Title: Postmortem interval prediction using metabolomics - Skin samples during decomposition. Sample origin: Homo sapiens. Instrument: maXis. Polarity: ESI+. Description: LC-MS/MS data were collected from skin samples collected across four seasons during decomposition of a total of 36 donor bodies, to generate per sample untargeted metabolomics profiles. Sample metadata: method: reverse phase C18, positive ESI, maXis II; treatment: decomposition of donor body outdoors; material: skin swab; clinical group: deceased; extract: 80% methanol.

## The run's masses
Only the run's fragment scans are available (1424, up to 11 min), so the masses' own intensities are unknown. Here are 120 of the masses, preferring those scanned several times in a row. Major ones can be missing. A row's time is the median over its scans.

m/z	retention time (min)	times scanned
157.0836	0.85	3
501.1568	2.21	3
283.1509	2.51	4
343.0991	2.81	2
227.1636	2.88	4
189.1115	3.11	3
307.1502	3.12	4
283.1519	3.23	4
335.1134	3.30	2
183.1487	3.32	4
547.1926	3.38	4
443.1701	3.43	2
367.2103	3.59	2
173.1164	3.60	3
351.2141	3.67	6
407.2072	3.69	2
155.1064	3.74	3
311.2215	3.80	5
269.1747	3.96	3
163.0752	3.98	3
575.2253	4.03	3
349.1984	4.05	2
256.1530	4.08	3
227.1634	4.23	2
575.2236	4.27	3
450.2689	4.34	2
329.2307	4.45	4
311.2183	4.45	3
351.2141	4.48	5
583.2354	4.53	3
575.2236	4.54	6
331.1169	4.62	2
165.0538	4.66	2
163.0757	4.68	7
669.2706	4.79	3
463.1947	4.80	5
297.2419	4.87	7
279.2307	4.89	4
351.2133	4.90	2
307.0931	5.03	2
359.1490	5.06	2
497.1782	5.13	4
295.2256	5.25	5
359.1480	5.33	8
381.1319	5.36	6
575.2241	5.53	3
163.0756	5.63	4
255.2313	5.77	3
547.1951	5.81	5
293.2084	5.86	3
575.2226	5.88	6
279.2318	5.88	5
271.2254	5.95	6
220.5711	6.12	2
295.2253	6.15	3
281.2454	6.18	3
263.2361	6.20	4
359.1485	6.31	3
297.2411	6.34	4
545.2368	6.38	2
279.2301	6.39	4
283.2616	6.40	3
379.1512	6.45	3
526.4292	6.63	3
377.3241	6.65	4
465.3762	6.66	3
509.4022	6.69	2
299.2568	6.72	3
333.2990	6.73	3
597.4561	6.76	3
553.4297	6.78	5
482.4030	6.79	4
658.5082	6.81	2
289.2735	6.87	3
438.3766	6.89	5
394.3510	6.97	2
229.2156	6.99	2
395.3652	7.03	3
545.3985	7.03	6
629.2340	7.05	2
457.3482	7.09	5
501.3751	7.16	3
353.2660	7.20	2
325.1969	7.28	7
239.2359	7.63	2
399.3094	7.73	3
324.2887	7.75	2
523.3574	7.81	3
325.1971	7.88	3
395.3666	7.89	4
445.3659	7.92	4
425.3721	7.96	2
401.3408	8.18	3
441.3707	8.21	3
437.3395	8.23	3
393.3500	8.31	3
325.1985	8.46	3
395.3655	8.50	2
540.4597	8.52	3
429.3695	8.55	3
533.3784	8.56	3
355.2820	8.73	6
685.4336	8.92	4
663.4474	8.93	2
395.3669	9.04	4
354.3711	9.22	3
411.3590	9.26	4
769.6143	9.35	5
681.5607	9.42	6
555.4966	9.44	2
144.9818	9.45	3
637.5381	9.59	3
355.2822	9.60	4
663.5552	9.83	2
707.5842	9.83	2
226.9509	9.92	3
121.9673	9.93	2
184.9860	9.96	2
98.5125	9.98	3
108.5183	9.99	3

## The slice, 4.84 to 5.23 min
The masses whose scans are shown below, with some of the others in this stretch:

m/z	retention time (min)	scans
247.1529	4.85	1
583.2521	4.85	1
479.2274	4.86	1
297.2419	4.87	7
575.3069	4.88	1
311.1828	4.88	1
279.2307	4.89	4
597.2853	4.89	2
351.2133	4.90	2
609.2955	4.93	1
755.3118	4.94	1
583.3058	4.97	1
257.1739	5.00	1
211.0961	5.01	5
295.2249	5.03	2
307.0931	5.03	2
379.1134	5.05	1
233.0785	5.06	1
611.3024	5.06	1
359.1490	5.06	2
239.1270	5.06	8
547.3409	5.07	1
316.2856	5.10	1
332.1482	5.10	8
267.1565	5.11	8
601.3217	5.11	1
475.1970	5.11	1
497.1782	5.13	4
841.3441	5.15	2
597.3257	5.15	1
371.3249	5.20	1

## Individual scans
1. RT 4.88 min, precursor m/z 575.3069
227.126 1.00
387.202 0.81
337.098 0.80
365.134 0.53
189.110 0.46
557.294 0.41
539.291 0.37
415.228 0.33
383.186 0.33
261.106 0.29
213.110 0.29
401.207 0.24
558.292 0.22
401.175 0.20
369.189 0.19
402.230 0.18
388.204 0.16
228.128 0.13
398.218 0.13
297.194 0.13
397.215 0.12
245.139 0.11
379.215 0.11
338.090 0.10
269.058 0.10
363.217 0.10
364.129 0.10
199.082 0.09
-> The ion is C28H47O12+. A better scan would help confirm this. Much of the strong signal is not assigned to this ion.

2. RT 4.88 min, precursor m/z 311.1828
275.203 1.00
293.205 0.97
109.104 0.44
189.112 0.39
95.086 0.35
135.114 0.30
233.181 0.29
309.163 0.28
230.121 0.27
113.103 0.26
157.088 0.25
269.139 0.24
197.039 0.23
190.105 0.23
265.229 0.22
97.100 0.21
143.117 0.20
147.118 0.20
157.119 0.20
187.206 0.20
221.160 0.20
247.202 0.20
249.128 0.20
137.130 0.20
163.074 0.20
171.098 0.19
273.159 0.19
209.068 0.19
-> Best ion formula, uncertain: C17H27O5+. A better scan would help confirm this. Much of the strong signal is not assigned to this ion.

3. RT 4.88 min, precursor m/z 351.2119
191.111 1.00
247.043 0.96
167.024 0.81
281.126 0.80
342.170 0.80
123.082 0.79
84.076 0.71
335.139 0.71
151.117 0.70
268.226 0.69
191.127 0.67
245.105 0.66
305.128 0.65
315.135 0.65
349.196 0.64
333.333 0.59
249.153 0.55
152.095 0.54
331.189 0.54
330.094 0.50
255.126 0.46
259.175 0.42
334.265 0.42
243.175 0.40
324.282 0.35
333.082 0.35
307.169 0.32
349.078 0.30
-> Best ion formula, uncertain: C20H31O5+. A better scan would help confirm this.

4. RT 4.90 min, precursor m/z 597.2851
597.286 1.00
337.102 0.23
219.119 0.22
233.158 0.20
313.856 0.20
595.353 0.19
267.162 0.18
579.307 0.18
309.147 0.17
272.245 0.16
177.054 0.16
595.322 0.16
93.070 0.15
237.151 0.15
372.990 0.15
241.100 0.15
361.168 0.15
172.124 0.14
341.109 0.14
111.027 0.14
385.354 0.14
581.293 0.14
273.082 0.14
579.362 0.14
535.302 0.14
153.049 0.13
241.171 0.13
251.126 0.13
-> Best ion formula, uncertain: C28H46NaO12+. Another ion of the same compound would help confirm this.

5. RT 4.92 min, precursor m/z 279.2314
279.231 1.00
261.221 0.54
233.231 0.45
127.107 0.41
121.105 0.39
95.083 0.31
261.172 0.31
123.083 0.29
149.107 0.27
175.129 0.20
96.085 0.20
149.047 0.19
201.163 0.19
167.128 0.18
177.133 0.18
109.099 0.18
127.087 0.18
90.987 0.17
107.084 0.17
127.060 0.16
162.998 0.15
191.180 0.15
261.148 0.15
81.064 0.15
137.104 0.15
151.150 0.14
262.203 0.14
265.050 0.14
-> Best ion formula, uncertain: C18H31O2+. Much of the strong signal is not assigned to this ion.

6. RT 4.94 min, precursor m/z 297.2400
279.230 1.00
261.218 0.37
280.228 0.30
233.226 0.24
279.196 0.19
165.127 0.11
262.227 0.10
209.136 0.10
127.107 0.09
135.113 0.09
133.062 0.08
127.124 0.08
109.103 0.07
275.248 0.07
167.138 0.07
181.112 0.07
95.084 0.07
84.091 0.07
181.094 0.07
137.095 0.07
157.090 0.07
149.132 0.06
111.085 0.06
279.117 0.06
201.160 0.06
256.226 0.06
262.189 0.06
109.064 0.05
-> Best ion formula, uncertain: C18H33O3+.
Assigned peaks:
- 279.230 = C18H31O2+
- 233.226 = C17H29+
- 165.127 = C11H17O+
- 149.132 = C11H17+
- 137.095 = C9H13O+
- 109.103 = C8H13+
- 109.064 = C7H9O+
- 95.084 = C7H11+

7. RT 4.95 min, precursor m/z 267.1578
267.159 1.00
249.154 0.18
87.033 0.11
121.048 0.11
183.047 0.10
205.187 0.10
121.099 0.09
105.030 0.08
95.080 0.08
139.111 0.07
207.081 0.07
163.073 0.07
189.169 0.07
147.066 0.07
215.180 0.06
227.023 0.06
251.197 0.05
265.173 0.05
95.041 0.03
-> Best ion formula, uncertain: C15H23O4+. A better scan would help confirm this.

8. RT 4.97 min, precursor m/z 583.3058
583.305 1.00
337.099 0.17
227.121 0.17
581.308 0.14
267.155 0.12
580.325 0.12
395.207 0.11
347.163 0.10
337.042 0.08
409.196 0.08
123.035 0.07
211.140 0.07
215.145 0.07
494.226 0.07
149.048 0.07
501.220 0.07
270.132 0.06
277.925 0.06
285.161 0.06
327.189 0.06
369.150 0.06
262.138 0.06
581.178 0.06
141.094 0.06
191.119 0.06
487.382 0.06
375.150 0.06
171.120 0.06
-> The ion is C28H48NaO11+. Another ion of the same compound would help confirm this.

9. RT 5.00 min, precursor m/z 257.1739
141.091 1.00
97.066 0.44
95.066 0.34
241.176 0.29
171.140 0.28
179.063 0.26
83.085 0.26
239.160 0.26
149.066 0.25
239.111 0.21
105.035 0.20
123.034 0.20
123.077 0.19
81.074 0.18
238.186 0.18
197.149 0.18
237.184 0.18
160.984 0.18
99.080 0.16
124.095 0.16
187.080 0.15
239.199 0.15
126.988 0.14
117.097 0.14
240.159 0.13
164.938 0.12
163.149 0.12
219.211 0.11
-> Best ion formula, uncertain: C14H25O4+. Much of the strong signal is not assigned to this ion.

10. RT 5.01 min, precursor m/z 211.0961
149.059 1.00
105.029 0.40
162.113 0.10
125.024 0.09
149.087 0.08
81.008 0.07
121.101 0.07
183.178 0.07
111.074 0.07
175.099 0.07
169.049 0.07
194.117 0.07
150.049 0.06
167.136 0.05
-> Likely 2-(2-Hydroxyethoxy)ethyl benzoate, O=C(OCCOCCO)c1ccccc1 (C11H14O4, [M+H]+).
Structure candidates for C11H14O4 [M+H]+, most likely first:
- 72% 2-(2-Hydroxyethoxy)ethyl benzoate, O=C(OCCOCCO)c1ccccc1
- 28% other
Assigned peaks:
- 169.049 = C8H9O4+
- 149.059 = C9H9O2+
- 125.024 = C6H5O3+
- 121.101 = C9H13+

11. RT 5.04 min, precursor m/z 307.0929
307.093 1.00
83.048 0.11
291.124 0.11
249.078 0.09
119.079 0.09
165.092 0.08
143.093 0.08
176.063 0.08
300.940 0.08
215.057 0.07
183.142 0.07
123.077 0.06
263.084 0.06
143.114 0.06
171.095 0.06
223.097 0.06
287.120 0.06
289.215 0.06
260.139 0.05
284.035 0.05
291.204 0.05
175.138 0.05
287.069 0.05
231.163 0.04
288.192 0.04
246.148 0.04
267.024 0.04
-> Best ion formula, uncertain: C17H16NaO4+. Another ion of the same compound would help confirm this.

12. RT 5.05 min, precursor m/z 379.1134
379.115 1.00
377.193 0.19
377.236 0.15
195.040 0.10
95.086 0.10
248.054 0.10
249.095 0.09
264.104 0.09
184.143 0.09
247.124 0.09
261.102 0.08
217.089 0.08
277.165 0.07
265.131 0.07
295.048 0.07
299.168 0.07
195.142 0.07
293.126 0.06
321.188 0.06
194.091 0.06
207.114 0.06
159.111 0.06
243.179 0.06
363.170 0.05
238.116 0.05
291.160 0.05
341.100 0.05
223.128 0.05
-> Best ion formula, uncertain: C20H20NaO6+. Another ion of the same compound would help confirm this.

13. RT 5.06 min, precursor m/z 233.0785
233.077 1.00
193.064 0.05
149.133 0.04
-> Best ion formula, uncertain: C11H14NaO4+. Another ion of the same compound would help confirm this.

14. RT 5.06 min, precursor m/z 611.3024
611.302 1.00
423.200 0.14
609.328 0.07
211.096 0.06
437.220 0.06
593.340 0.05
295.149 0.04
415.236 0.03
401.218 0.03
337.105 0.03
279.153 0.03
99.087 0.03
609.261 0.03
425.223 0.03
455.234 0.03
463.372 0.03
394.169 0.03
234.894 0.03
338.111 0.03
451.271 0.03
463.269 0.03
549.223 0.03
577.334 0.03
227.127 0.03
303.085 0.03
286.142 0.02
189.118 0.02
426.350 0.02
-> Best ion formula, uncertain: C29H48NaO12+.
Assigned peaks:
- 611.302 = C29H48NaO12+ (precursor)
- 437.220 = C23H33O8+
- 415.236 = C21H35O8+

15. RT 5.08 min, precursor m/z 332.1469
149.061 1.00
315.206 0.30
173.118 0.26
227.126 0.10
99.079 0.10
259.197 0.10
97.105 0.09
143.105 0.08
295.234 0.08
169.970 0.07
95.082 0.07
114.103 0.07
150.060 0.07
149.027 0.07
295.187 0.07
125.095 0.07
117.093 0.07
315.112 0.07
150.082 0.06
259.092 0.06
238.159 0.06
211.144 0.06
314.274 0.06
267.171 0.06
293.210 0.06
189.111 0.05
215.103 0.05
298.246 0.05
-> Best ion formula, uncertain: C18H22NO5+. A better scan would help confirm this.
Assigned peaks:
- 227.126 = C12H19O4+
- 189.111 = C9H17O4+
- 173.118 = C9H17O3+
- 149.061 = C9H9O2+
- 125.095 = C8H13O+
- 99.079 = C6H11O+

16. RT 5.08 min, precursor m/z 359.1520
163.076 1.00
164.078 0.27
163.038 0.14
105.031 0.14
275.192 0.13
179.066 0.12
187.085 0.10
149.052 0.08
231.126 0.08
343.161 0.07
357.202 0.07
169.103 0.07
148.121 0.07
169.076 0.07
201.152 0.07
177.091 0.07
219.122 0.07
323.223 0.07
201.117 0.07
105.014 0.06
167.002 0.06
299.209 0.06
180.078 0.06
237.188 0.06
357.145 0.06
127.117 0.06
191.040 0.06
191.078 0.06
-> C20H23O6+; most likely C20H22O6 as [M+H]+. No structure assigned. A better scan would help confirm this.
Assigned peaks:
- 177.091 = C11H13O2+
- 163.076 = C10H11O2+
- 163.038 = C9H7O3+

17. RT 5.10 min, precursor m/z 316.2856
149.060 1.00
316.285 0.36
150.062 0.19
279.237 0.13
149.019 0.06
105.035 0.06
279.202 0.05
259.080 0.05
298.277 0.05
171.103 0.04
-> Best ion formula, uncertain: C18H38NO3+. A better scan would help confirm this.

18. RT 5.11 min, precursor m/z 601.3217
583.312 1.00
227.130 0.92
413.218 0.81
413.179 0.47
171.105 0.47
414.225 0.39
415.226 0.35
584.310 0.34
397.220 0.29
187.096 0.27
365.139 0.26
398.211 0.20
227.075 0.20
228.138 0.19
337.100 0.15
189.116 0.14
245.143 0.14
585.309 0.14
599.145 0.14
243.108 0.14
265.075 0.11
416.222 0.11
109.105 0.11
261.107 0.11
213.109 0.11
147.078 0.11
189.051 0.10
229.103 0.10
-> Ranked ion formulas (unconfirmed): C31H45N4O8+, score 0.19; C29H50N2O9P+, score 0.10. Precursor loses H2O to 583.312.

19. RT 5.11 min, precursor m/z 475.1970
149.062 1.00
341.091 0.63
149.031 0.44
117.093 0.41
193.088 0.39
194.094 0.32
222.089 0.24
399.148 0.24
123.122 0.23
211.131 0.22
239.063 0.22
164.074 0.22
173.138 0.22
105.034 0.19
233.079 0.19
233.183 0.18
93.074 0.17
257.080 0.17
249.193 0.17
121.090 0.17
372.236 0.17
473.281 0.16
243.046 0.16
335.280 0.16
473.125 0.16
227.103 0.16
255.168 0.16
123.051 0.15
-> Best ion formula, uncertain: C25H31O9+. Another ion of the same compound would help confirm this. Much of the strong signal is not assigned to this ion.

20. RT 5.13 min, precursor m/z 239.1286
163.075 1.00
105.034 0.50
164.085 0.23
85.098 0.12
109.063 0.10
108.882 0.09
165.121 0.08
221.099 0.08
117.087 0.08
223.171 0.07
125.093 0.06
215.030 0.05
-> C13H19O4+; most likely C13H18O4 as [M+H]+. No structure assigned. Likely class: Benzene and substituted derivatives.
Structure candidates for C13H18O4 [M+H]+, most likely first:
- 17% 3-(3-hydroxypropoxy)propyl benzoate, O=C(OCCCOCCCO)c1ccccc1
- 9% 1-(2-hydroxypropoxy)propan-2-yl benzoate, CC(O)COCC(C)OC(=O)c1ccccc1
- 7% 1-(1-hydroxypropan-2-yloxy)propan-2-yl benzoate, CC(CO)OCC(C)OC(=O)c1ccccc1
- 6% 2-(2-hydroxypropoxy)propyl benzoate, CC(O)COC(C)COC(=O)c1ccccc1
- 61% other
Assigned peaks:
- 163.075 = C10H11O2+
- 109.063 = C7H9O+
- 105.034 = C7H5O+

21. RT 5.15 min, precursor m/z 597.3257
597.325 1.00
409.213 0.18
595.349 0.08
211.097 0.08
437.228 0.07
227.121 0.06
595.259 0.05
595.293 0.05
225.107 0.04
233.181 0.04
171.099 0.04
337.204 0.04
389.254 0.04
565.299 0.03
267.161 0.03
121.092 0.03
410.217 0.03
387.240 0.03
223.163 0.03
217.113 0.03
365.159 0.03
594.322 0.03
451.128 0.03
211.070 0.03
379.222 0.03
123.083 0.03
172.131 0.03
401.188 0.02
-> Best ion formula, uncertain: C29H50NaO11+. Another ion of the same compound would help confirm this.

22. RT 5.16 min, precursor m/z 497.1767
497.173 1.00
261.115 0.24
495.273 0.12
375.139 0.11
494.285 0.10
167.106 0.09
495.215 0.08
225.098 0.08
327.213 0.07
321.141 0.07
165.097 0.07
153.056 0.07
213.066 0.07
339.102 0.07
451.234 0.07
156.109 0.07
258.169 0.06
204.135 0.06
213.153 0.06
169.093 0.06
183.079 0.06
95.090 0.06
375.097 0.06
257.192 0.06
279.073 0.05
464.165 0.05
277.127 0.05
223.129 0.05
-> The ion is C25H30NaO9+. A better scan would help confirm this.

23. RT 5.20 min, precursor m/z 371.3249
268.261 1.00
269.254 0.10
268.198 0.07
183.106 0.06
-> The ion is C21H43N2O3+. A better scan would help confirm this.
Assigned peaks:
- 268.261 = C17H34NO+

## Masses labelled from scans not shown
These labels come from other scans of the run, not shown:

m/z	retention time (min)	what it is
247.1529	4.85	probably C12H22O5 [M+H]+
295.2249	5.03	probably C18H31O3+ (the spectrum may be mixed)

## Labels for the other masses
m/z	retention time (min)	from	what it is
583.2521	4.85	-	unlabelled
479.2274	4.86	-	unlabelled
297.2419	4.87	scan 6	tentatively C18H33O3+
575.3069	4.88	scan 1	probably C28H47O12+ (the spectrum may be mixed)
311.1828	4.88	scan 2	tentatively C17H27O5+ (the spectrum may be mixed)
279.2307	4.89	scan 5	tentatively C18H31O2+ (the spectrum may be mixed)
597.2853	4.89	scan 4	tentatively C28H46NaO12+
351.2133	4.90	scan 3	tentatively C20H31O5+
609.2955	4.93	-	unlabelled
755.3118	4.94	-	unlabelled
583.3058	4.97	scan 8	probably C28H48NaO11+
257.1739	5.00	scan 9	tentatively C14H25O4+ (the spectrum may be mixed)
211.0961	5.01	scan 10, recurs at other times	likely 2-(2-Hydroxyethoxy)ethyl benzoate, C11H14O4 [M+H]+, usually a lab contaminant (perhaps background, or a peak's tail)
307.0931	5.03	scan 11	tentatively C17H16NaO4+
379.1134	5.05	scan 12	tentatively C20H20NaO6+
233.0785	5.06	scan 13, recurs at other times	tentatively C11H14NaO4+ (perhaps background, or a peak's tail)
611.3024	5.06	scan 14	tentatively C29H48NaO12+
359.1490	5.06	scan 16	probably C20H22O6 [M+H]+
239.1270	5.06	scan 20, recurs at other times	probably C13H18O4 [M+H]+ (perhaps background, or a peak's tail)
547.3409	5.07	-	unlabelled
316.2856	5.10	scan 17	tentatively C18H38NO3+
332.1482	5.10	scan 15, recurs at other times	tentatively C18H22NO5+ (perhaps background, or a peak's tail)
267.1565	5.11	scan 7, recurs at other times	tentatively C15H23O4+ (perhaps background, or a peak's tail)
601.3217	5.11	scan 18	unlabelled
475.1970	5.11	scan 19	tentatively C25H31O9+ (the spectrum may be mixed)
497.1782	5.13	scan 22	probably C25H30NaO9+
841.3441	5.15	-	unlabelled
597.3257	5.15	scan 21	tentatively C29H50NaO11+
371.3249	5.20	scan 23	probably C21H43N2O3+